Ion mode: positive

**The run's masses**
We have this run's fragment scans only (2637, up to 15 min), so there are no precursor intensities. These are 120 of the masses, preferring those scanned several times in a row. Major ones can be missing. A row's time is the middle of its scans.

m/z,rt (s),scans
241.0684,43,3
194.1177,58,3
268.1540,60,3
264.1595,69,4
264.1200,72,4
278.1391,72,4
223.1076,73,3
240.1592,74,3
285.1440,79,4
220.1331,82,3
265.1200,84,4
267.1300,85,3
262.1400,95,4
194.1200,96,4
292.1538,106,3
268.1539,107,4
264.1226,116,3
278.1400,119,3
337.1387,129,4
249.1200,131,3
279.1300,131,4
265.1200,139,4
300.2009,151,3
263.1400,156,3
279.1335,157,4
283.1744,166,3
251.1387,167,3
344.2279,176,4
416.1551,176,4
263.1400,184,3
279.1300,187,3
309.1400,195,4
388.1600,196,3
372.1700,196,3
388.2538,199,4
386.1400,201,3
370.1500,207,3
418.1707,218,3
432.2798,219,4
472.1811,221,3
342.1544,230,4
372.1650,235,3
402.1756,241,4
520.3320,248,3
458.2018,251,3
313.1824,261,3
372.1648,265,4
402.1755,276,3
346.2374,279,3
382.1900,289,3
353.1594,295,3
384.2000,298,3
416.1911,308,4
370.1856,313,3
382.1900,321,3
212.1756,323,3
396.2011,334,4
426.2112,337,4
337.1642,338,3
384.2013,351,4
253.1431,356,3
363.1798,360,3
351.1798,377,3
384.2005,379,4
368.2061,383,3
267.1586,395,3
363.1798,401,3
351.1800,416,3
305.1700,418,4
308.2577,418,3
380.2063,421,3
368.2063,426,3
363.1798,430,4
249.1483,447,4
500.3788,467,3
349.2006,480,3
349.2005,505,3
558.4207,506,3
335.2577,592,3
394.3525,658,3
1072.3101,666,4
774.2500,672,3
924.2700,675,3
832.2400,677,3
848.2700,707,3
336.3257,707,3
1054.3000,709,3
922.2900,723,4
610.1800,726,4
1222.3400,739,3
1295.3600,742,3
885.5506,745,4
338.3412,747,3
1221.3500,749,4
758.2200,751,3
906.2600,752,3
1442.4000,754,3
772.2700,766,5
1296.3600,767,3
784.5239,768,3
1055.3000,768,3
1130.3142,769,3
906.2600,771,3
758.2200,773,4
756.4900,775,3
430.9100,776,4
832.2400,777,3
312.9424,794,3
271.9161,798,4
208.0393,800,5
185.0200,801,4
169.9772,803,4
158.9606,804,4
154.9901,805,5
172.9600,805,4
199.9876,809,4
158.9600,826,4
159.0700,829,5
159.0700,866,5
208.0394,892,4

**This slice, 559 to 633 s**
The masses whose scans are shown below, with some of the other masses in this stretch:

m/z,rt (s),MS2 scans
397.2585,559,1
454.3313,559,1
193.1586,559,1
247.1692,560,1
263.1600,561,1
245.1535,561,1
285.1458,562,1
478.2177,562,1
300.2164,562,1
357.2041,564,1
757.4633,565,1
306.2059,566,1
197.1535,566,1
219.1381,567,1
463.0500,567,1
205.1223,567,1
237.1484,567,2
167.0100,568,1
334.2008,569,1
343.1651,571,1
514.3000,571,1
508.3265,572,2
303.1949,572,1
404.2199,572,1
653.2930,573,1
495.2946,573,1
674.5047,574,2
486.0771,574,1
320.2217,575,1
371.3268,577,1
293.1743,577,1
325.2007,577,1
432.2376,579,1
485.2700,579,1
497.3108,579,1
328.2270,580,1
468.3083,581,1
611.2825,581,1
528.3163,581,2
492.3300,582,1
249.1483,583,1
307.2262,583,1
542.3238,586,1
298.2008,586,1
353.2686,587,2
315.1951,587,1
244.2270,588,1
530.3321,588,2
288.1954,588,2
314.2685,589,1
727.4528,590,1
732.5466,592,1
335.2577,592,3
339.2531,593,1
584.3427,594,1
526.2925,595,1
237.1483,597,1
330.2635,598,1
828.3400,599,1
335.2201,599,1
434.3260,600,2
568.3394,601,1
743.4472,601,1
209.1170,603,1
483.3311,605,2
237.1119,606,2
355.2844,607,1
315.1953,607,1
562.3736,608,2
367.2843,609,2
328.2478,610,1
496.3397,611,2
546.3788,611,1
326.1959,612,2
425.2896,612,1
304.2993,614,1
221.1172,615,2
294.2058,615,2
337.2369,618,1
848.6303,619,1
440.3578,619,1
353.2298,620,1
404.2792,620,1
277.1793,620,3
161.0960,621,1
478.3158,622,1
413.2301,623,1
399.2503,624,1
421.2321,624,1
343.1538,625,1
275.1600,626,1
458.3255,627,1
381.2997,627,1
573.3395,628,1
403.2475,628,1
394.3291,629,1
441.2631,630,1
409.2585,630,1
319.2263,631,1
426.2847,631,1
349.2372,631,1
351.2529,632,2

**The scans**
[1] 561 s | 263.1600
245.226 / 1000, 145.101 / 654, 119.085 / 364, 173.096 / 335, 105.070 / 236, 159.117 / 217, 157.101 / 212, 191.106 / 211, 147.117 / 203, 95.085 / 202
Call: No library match. No confident formula. Fragments with one fitting formula: 95.085 C7H11+.

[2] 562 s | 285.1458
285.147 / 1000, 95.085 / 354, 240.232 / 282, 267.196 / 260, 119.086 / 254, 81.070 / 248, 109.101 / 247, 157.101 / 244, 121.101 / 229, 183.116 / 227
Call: The ion is C16H22NaO3+. Another ion of the same compound would help confirm this.
Annotated peaks:
  285.147 precursor
  183.116 C14H15+
  157.101 C12H13+ (C4H9NaO3 lost)
  121.101 C9H13+ (C7H9NaO3 lost)
  119.086 C9H11+ (C7H11NaO3 lost)
  109.101 C8H13+ (C8H9NaO3 lost)
  95.085 C7H11+ (C9H11NaO3 lost)
  81.070 C6H9+

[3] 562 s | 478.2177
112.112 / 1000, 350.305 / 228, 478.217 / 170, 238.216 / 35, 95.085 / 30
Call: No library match. Tentative formulas, best first: C23H32N3O8+, score 0.40. Fragments with one fitting formula: 112.112 C7H14N+.

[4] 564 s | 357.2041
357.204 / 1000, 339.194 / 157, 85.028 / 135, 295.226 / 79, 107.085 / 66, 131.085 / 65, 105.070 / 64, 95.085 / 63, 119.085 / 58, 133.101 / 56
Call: Ion C20H30NaO4+, likely [M+Na]+ of C20H30O4; structure open.
Annotated peaks:
  357.204 precursor
  131.085 C10H11+
  119.085 C9H11+
  107.085 C8H11+
  105.070 C8H9+
  95.085 C7H11+
  85.028 C4H5O2+

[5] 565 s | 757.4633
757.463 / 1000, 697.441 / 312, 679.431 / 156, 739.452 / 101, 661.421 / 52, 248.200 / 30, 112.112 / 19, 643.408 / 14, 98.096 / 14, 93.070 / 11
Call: Ion C42H65N2O10+, likely [M+H]+ of C42H64N2O10; structure open.
Annotated peaks:
  757.463 precursor
  739.452 C42H63N2O9+ (H2O lost)
  697.441 C40H61N2O8+ (C2H4O2 lost)
  679.431 C40H59N2O7+ (C2H6O3 lost)
  661.421 C40H57N2O6+
  643.408 C40H55N2O5+
  248.200 C16H26NO+
  112.112 C7H14N+
  98.096 C6H12N+
Chance of each structure for C42H64N2O10 [M+H]+:
  CNCCNCC1(O)C2OC(=O)C=C2C2C(CC3(O)C2(C)CCC2C3(O)CC3CC(C(C)C4CCCC4)CCC4C(O)CCC2(C=O)C34OC(C)=O)C1O (in silico): 0.05
  CNCCNCC1(O)C2OC(=O)C=C2C2C(CC3(OC(C)=O)C2(C)CCC2C3(O)CC3CC(C(C)C4CCCC4)CCC4C(O)CCC2(C=O)C34O)C1O (in silico): 0.03
  CNCCNCC1(O)C2OC(=O)C=C2C2C(CC3(O)C2(C)CCC2C3(O)CC3CC(C(C)C4CCCC4)CCC4C(OC(C)=O)CCC2(C=O)C34O)C1O (in silico): 0.03
  other: 0.89

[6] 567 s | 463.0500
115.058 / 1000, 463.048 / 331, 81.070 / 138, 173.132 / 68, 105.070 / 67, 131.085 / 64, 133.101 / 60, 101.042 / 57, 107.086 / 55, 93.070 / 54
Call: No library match. No confident formula. Fragments with one fitting formula: 173.132 C13H17+, 131.085 C10H11+, 107.086 C8H11+, 105.070 C8H9+, 93.070 C7H9+, 81.070 C6H9+.

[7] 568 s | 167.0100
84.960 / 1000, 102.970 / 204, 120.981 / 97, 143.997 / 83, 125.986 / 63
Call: Likely calcium adduct ion: CaC3H8N2O2Na+.

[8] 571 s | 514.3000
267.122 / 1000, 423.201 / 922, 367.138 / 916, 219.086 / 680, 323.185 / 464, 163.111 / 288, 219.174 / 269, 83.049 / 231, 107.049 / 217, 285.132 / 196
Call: Ion C26H44NO9+, likely [M+NH4]+ of C26H40O9; structure open. Likely class: Benzene and substituted derivatives.
Annotated peaks:
  323.185 C18H27O5+ (C8H17NO4 lost)
  285.132 C14H21O6+
  267.122 C14H19O5+
  219.174 C15H23O+
  219.086 C9H15O6+
  163.111 C11H15O+
  107.049 C7H7O+
  83.049 C5H7O+
Chance of each structure for C26H40O9 [M+NH4]+:
  CC(C)(C)c1cc(CCC(=O)OCC(CO)(CO)COC(=O)CCC(=O)O)cc(C(C)(C)C)c1O (in silico): 0.17
  other: 0.83

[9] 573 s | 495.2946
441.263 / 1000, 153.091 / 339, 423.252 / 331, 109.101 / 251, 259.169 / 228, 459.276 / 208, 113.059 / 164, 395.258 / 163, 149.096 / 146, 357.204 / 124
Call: The ion is C27H43O8+.
Annotated peaks:
  441.263 C27H37O5+ (3 H2O lost)
  423.252 C27H35O4+
  395.258 C26H35O3+
  259.169 C17H23O2+
  153.091 C9H13O2+
  149.096 C10H13O+
  113.059 C6H9O2+
  109.101 C8H13+

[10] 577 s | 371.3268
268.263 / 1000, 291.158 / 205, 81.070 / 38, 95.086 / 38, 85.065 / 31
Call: The ion is C21H43N2O3+.
Annotated peaks:
  268.263 C17H34NO+ (C4H9NO2 lost)

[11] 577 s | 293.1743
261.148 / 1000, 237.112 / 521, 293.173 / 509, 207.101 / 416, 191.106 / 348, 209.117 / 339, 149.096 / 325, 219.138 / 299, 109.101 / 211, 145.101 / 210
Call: The ion is C17H25O4+.
Annotated peaks:
  293.173 precursor
  261.148 C16H21O3+ (CH4O lost)
  237.112 C13H17O4+ (C4H8 lost)
  219.138 C14H19O2+ (C3H6O2 lost)
  209.117 C12H17O3+ (C5H8O lost)
  207.101 C12H15O3+ (C5H10O lost)
  191.106 C12H15O2+ (C5H10O2 lost)
  149.096 C10H13O+ (C7H12O3 lost)
  109.101 C8H13+ (C9H12O4 lost)

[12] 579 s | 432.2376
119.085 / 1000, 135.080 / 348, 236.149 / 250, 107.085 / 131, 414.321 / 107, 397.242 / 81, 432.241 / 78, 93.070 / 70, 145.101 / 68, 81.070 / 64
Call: The ion is C24H34NO6+.
Annotated peaks:
  432.241 precursor
  236.149 C10H22NO5+ (C14H12O lost)
  135.080 C9H11O+
  119.085 C9H11+
  107.085 C8H11+
  93.070 C7H9+
  81.070 C6H9+

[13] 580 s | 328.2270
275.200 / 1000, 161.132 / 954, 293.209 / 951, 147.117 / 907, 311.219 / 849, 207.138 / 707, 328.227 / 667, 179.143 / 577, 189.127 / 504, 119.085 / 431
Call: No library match. No confident formula. Fragments with one fitting formula: 161.132 C12H17+, 147.117 C11H15+, 119.085 C9H11+.

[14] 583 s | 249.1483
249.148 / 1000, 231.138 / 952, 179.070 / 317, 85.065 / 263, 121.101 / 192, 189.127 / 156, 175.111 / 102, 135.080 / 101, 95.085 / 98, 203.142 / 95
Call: Ion C15H21O3+, likely [M+H]+ of C15H20O3; structure open.
Annotated peaks:
  249.148 precursor
  231.138 C15H19O2+ (H2O lost)
  203.142 C14H19O+ (CH2O2 lost)
  189.127 C13H17O+ (C2H4O2 lost)
  179.070 C10H11O3+ (C5H10 lost)
  175.111 C12H15O+ (C3H6O2 lost)
  135.080 C9H11O+ (C6H10O2 lost)
  121.101 C9H13+ (C6H8O3 lost)
  95.085 C7H11+ (C8H10O3 lost)
  85.065 C5H9O+ (C10H12O2 lost)

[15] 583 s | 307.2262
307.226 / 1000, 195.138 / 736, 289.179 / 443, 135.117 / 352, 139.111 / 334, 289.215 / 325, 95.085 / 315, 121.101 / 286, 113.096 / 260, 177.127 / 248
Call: The ion is C19H31O3+.
Annotated peaks:
  307.226 precursor
  289.215 C19H29O2+ (H2O lost)
  195.138 C12H19O2+ (C7H12O lost)
  177.127 C12H17O+ (C7H14O2 lost)
  139.111 C9H15O+ (C10H16O2 lost)
  135.117 C10H15+ (C9H16O3 lost)
  121.101 C9H13+ (C10H18O3 lost)
  113.096 C7H13O+ (C12H18O2 lost)
  95.085 C7H11+

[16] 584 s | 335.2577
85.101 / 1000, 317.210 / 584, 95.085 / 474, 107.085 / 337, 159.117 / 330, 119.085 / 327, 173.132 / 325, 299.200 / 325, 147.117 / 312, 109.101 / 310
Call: The ion is C21H35O3+.
Annotated peaks:
  173.132 C13H17+ (C8H18O3 lost)
  159.117 C12H15+ (C9H20O3 lost)
  147.117 C11H15+ (C10H20O3 lost)
  119.085 C9H11+
  109.101 C8H13+
  107.085 C8H11+
  95.085 C7H11+
  85.101 C6H13+

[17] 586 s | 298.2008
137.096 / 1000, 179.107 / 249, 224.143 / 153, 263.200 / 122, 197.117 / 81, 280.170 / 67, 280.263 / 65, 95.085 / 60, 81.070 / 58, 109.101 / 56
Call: Ion C16H28NO4+, likely [M+NH4]+ of C16H24O4; structure open.
Annotated peaks:
  197.117 C11H17O3+ (C5H11NO lost)
  179.107 C11H15O2+ (C5H13NO2 lost)
  137.096 C9H13O+ (C7H15NO3 lost)
  109.101 C8H13+ (C8H15NO4 lost)
  95.085 C7H11+
  81.070 C6H9+

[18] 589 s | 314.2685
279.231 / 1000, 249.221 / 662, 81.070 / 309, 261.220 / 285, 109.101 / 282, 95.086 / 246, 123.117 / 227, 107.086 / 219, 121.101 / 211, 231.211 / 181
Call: The ion is C18H36NO3+.
Annotated peaks:
  279.231 C18H31O2+ (H2O + NH3 lost)
  261.220 C18H29O+ (2 H2O + NH3 lost)
  249.221 C17H29O+
  231.211 C17H27+
  123.117 C9H15+ (C9H21NO3 lost)
  121.101 C9H13+
  109.101 C8H13+
  107.086 C8H11+
  95.086 C7H11+
  81.070 C6H9+

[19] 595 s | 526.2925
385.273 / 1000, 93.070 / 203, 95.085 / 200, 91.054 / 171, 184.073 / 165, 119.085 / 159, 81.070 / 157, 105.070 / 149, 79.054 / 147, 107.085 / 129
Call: The ion is C27H45NO7P+. Likely class: Glycerophospholipids.
Annotated peaks:
  385.273 C25H37O3+ (C2H8NO4P lost)
  184.073 C5H15NO4P+
  119.085 C9H11+
  107.085 C8H11+
  105.070 C8H9+
  95.085 C7H11+
  93.070 C7H9+
  91.054 C7H7+
  81.070 C6H9+
  79.054 C6H7+

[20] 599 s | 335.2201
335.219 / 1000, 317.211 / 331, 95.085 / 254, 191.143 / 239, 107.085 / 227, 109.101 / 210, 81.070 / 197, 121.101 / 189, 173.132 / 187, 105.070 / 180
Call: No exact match. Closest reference: a known compound, CC1CCC2(CO)C(C(=O)O)=CCCC2C1(C)CCC(CO)CCO ([M+H-2H2O]+ 319.2268), shifted by +15.9949 (+O). That gives C20H31O4+. The formula is firmer than the structure.
Annotated peaks:
  335.219 precursor
  317.211 C20H29O3+ (H2O lost)
  191.143 C13H19O+ (C7H12O3 lost)
  173.132 C13H17+ (C7H14O4 lost)
  121.101 C9H13+
  109.101 C8H13+
  107.085 C8H11+
  105.070 C8H9+
  95.085 C7H11+
  81.070 C6H9+

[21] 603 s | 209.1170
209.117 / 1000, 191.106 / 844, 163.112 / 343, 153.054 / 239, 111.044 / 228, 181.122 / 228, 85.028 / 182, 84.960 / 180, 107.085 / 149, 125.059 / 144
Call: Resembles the [M+H-H2O]+ spectrum of 5-(6-Methyl-6-hydroxyheptyl)furan-2(5H)-one (CC(C)(O)CCCCCC1C=CC(=O)O1, m/z 195.1380); the precursor differs by +O -H2. Ion formula C12H17O3+. Treat the relationship as a lead only.
Annotated peaks:
  209.117 precursor
  191.106 C12H15O2+ (H2O lost)
  163.112 C11H15O+ (CH2O2 lost)
  153.054 C8H9O3+ (C4H8 lost)
  125.059 C7H9O2+ (C5H8O lost)
  111.044 C6H7O2+ (C6H10O lost)
  107.085 C8H11+ (C4H6O3 lost)

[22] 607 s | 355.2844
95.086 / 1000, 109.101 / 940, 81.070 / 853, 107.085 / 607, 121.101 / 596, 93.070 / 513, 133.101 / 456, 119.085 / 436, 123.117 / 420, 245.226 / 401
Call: Level 3: C21H38O4 | [M+H]+ | MG 18:2 or isomer. Compound class: monoacylglycerol.
Annotated peaks:
  245.226 C18H29+
  123.117 C9H15+
  121.101 C9H13+
  119.085 C9H11+
  109.101 C8H13+
  107.085 C8H11+
  95.086 C7H11+
  93.070 C7H9+
  81.070 C6H9+

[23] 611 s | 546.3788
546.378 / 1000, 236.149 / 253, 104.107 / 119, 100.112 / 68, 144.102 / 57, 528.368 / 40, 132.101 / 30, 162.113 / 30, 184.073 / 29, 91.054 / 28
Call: [M+H]+ of LDGTS 22:6, C32H51NO6 (rule-based lipid annotation).
Annotated peaks:
  546.378 precursor
  528.368 C32H50NO5+ (H2O lost)
  236.149 C10H22NO5+
  162.113 C7H16NO3+
  144.102 C7H14NO2+
  132.101 C6H14NO2+
  100.112 C6H14N+
  91.054 C7H7+

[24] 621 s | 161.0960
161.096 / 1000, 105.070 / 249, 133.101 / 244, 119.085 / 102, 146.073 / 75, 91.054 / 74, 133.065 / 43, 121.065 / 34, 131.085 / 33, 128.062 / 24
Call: The ion is C11H13O+.
Annotated peaks:
  161.096 precursor
  146.073 C10H10O+•
  133.065 C9H9O+ (C2H4 lost)
  131.085 C10H11+ (CH2O lost)
  121.065 C8H9O+ (C3H4 lost)
  119.085 C9H11+ (C2H2O lost)
  105.070 C8H9+ (C3H4O lost)
  91.054 C7H7+ (C4H6O lost)

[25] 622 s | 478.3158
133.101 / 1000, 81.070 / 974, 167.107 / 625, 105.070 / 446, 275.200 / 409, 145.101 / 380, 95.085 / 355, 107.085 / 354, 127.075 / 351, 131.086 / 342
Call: The ion is C27H44NO6+.
Annotated peaks:
  275.200 C18H27O2+
  167.107 C10H15O2+
  131.086 C10H11+
  127.075 C7H11O2+
  107.085 C8H11+
  105.070 C8H9+
  95.085 C7H11+
  81.070 C6H9+

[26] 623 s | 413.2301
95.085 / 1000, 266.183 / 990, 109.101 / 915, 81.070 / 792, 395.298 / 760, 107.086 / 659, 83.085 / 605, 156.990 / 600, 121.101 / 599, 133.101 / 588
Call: Ion C18H38O8P+, likely [M+H]+ of C18H37O8P; structure open. A better scan would help confirm this.
Annotated peaks:
  156.990 C2H6O6P+
  121.101 C9H13+
  109.101 C8H13+
  107.086 C8H11+
  95.085 C7H11+
  83.085 C6H11+
  81.070 C6H9+
Chance of each structure for C18H37O8P [M+H]+:
  CCCCOCCOP(=O)(OCCOCCCC)OCC(=O)OCCCC (in silico): 0.14
  other: 0.86

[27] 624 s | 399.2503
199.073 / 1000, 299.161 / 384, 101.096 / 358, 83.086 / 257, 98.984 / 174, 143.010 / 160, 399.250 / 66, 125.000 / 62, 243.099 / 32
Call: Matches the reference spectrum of Tri(butoxyethyl)phosphate. Formula C18H39O7P, ion [M+H]+, structure O(CCCC)CCOP(=O)(OCCOCCCC)OCCOCCCC. Belongs to Organic acids and derivatives / Organic phosphoric acids and derivatives.
Annotated peaks:
  399.250 precursor
  299.161 C12H28O6P+ from *OP(=O)(OCCOCCCC)OCCOCCCC
  243.099 C8H20O6P+ (C10H20O lost)
  199.073 C6H16O5P+
  143.010 C2H8O5P+
  125.000 C2H6O4P+
  101.096 C6H13O+ from *CCOCCCC
  98.984 H4O4P+
  83.086 C6H11+

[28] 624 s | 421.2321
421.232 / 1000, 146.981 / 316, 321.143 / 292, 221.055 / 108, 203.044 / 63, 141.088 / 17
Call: Comes out with scan 27, and the two masses fit one molecule, C18H39O7P, as [M+H]+ there and [M+Na]+ here. So this ion is probably C18H39NaO7P+.
Annotated peaks:
  421.232 precursor
  321.143 C12H27NaO6P+ (C6H12O lost)
  221.055 C6H15NaO5P+
  203.044 C6H13NaO4P+
  146.981 C2H5NaO4P+
  141.088 C6H14NaO2+
Chance of each structure for C18H39O7P [M+Na]+:
  Tri(butoxyethyl)phosphate, CCCCOCCOP(=O)(OCCOCCCC)OCCOCCCC: 0.17
  other: 0.83

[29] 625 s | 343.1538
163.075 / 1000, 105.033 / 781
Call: The ion is C20H23O5+. Likely class: Benzene and substituted derivatives.
Annotated peaks:
  163.075 C10H11O2+ (C10H12O3 lost)
  105.033 C7H5O+

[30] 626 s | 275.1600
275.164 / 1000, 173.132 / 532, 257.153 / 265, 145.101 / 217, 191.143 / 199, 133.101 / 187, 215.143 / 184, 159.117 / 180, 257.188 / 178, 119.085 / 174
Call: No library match. No confident formula. Fragments with one fitting formula: 119.085 C9H11+.

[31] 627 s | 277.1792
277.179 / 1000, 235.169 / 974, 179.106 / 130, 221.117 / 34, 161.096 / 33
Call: The ion is C17H25O3+.
Annotated peaks:
  277.179 precursor
  235.169 C15H23O2+ (C2H2O lost)
  179.106 C11H15O2+ (C6H10O lost)
Chance of each structure for C17H24O3 [M+H]+:
  CC(=O)OC=C1C=C(C(C)(C)C)C(=O)C(C(C)(C)C)=C1: 0.26
  (3,6-ditert-butyl-2-formylphenyl) acetate, CC(=O)Oc1c(C(C)(C)C)ccc(C(C)(C)C)c1C=O: 0.03
  other: 0.71

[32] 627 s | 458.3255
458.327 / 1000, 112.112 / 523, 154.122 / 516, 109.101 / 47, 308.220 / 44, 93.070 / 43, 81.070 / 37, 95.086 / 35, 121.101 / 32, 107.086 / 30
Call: Ion C28H44NO4+, likely [M+H]+ of C28H43NO4; structure open.
Annotated peaks:
  458.327 precursor
  154.122 C9H16NO+
  121.101 C9H13+
  112.112 C7H14N+
  109.101 C8H13+
  107.086 C8H11+
  95.086 C7H11+
  93.070 C7H9+
  81.070 C6H9+

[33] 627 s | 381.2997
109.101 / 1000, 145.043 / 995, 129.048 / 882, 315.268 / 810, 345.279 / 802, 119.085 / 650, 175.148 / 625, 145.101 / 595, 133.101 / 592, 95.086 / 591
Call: Ion formula probably C23H41O4+.
Annotated peaks:
  345.279 C23H37O2+ (2 H2O lost)
  315.268 C22H35O+
  175.148 C13H19+
  119.085 C9H11+
  109.101 C8H13+
  95.086 C7H11+

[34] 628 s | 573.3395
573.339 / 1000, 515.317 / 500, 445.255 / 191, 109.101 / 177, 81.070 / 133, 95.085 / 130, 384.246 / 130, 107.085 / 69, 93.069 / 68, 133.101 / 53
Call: Ion C31H50NaO8+, likely [M+Na]+ of C31H50O8; structure open.
Annotated peaks:
  573.339 precursor
  445.255 C24H38NaO6+ (C7H12O2 lost)
  109.101 C8H13+
  107.085 C8H11+
  95.085 C7H11+
  93.069 C7H9+
  81.070 C6H9+

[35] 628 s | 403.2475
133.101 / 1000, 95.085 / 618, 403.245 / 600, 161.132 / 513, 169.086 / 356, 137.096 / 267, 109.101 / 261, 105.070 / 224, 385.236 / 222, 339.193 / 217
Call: The ion is C24H35O5+.
Annotated peaks:
  403.245 precursor
  385.236 C24H33O4+ (H2O lost)
  169.086 C9H13O3+
  161.132 C12H17+
  137.096 C9H13O+
  109.101 C8H13+
  105.070 C8H9+
  95.085 C7H11+

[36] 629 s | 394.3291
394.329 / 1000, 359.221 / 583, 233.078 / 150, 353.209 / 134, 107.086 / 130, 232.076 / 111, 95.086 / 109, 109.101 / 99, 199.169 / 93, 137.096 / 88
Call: The ion is C22H45NNaO3+. Another ion of the same compound would help confirm this.

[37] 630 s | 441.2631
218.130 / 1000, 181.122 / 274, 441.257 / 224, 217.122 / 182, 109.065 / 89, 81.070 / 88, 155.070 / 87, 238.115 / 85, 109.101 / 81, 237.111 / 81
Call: The ion is C27H37O5+.
Annotated peaks:
  237.111 C13H17O4+
  218.130 C14H18O2+•
  217.122 C14H17O2+
  181.122 C11H17O2+
  155.070 C8H11O3+
  109.101 C8H13+
  109.065 C7H9O+
  81.070 C6H9+

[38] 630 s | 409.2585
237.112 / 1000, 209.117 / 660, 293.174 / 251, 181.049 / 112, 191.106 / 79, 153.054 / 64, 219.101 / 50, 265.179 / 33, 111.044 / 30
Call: Ion formula probably C23H37O6+.
Annotated peaks:
  293.174 C17H25O4+ (C6H12O2 lost)
  237.112 C13H17O4+ (C10H20O2 lost)
  219.101 C13H15O3+ (C10H22O3 lost)
  209.117 C12H17O3+
  191.106 C12H15O2+
  181.049 C9H9O4+
  153.054 C8H9O3+

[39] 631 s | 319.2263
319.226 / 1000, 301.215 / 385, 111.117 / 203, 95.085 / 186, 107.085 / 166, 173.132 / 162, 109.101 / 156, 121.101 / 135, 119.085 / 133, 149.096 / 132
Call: The ion is C20H31O3+.
Annotated peaks:
  319.226 precursor
  301.215 C20H29O2+ (H2O lost)
  173.132 C13H17+ (C7H14O3 lost)
  149.096 C10H13O+ (C10H18O2 lost)
  121.101 C9H13+ (C11H18O3 lost)
  119.085 C9H11+
  111.117 C8H15+
  109.101 C8H13+
  107.085 C8H11+
  95.085 C7H11+

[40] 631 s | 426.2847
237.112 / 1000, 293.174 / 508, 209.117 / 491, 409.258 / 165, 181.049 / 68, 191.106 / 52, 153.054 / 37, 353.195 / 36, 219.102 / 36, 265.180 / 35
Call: Ion C23H40NO6+, likely [M+NH4]+ of C23H36O6; structure open.
Annotated peaks:
  409.258 C23H37O6+ (NH3 lost)
  293.174 C17H25O4+ (C6H15NO2 lost)
  237.112 C13H17O4+ (C10H23NO2 lost)
  209.117 C12H17O3+
  191.106 C12H15O2+
  181.049 C9H9O4+

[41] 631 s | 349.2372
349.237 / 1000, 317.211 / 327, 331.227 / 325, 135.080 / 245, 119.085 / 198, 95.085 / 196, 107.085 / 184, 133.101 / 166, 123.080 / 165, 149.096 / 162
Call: The ion is C21H33O4+.
Annotated peaks:
  349.237 precursor
  331.227 C21H31O3+ (H2O lost)
  317.211 C20H29O3+ (CH4O lost)
  149.096 C10H13O+
  135.080 C9H11O+
  123.080 C8H11O+
  119.085 C9H11+
  107.085 C8H11+
  95.085 C7H11+

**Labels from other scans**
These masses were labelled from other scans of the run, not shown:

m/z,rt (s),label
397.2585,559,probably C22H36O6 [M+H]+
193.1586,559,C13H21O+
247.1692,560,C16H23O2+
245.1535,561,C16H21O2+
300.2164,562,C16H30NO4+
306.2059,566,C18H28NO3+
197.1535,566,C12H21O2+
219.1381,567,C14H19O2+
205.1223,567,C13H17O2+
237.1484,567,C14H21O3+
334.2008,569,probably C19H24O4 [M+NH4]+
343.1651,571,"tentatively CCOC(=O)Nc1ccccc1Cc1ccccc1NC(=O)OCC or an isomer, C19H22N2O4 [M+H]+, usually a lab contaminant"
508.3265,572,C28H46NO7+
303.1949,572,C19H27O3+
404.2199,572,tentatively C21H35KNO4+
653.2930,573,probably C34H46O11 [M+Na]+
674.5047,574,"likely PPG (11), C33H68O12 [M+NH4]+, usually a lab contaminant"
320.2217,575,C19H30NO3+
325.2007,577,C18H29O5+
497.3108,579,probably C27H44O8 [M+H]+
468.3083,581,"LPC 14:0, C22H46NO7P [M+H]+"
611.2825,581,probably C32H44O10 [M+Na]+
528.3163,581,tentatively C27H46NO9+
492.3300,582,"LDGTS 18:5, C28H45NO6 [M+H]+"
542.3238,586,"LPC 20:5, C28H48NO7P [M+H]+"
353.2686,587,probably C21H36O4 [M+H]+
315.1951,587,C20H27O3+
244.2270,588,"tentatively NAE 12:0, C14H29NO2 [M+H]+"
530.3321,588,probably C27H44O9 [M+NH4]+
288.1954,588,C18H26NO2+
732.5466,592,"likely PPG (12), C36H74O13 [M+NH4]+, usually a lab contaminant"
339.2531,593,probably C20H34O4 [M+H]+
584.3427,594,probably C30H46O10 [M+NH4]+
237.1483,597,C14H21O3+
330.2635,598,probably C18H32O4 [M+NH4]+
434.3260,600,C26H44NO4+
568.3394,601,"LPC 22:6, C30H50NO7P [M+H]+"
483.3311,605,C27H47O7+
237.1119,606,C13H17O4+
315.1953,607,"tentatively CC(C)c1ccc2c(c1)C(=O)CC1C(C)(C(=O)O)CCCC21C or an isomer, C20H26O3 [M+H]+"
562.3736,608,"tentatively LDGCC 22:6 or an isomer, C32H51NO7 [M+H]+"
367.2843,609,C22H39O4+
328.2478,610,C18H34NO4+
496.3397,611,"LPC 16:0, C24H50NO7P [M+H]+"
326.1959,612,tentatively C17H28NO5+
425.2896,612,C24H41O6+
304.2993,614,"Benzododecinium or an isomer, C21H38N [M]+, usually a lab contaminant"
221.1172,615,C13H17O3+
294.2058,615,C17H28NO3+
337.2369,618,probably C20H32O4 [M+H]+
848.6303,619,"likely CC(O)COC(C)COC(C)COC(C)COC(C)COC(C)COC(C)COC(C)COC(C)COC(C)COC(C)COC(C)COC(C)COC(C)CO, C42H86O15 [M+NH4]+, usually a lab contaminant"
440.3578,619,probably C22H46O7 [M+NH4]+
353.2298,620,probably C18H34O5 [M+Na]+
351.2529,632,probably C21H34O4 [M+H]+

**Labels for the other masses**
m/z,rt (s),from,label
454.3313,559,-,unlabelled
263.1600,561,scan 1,unlabelled
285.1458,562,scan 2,probably C16H22NaO3+
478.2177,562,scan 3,unlabelled
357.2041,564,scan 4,probably C20H30O4 [M+Na]+
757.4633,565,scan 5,probably C42H64N2O10 [M+H]+
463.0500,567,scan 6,unlabelled
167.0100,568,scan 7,probably a calcium adduct ion
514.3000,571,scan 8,probably C26H40O9 [M+NH4]+
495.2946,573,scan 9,C27H43O8+
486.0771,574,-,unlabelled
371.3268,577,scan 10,C21H43N2O3+
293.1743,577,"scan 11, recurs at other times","C17H25O4+ (perhaps background, or a peak's tail)"
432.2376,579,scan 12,C24H34NO6+
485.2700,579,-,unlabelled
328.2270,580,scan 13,unlabelled
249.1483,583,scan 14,probably C15H20O3 [M+H]+
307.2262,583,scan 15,C19H31O3+
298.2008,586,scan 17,probably C16H24O4 [M+NH4]+
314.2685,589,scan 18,C18H36NO3+
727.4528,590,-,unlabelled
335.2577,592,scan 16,C21H35O3+
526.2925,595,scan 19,C27H45NO7P+
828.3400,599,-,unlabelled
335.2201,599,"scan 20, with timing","C20H31O4+, though it may just be [M+Na]+ of the molecule that gives 330.2635 (C18H32O4)"
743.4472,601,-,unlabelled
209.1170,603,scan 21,C12H17O3+
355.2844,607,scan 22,"tentatively MG 18:2 or an isomer, C21H38O4 [M+H]+"
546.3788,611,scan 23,"LDGTS 22:6, C32H51NO6 [M+H]+"
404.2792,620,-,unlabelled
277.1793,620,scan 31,C17H25O3+
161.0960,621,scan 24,C11H13O+
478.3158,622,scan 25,C27H44NO6+
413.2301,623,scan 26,probably C18H37O8P [M+H]+
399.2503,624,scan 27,"putatively Tri(butoxyethyl)phosphate, C18H39O7P [M+H]+, usually a lab contaminant"
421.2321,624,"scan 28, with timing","probably [M+Na]+ of the molecule that gives 399.2503 (putatively Tri(butoxyethyl)phosphate), usually a lab contaminant"
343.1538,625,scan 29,C20H23O5+
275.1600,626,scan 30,unlabelled
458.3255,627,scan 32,probably C28H43NO4 [M+H]+
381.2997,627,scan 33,tentatively C23H41O4+
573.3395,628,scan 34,probably C31H50O8 [M+Na]+
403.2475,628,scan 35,C24H35O5+
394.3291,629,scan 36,probably C22H45NNaO3+
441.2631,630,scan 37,C27H37O5+
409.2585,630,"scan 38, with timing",probably [M+H]+ of the molecule that gives 426.2847 (C23H36O6)
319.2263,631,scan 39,C20H31O3+
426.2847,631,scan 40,probably C23H36O6 [M+NH4]+
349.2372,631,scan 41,C21H33O4+

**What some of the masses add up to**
- At 624 s, 2 masses probably come from one molecule, putatively Tri(butoxyethyl)phosphate (C18H39O7P), usually a lab contaminant: 399.2503 [M+H]+ and 421.2321 [M+Na]+.
- At 631 s, 2 masses probably come from one molecule, C23H36O6: 426.2847 [M+NH4]+ and 409.2585 [M+H]+.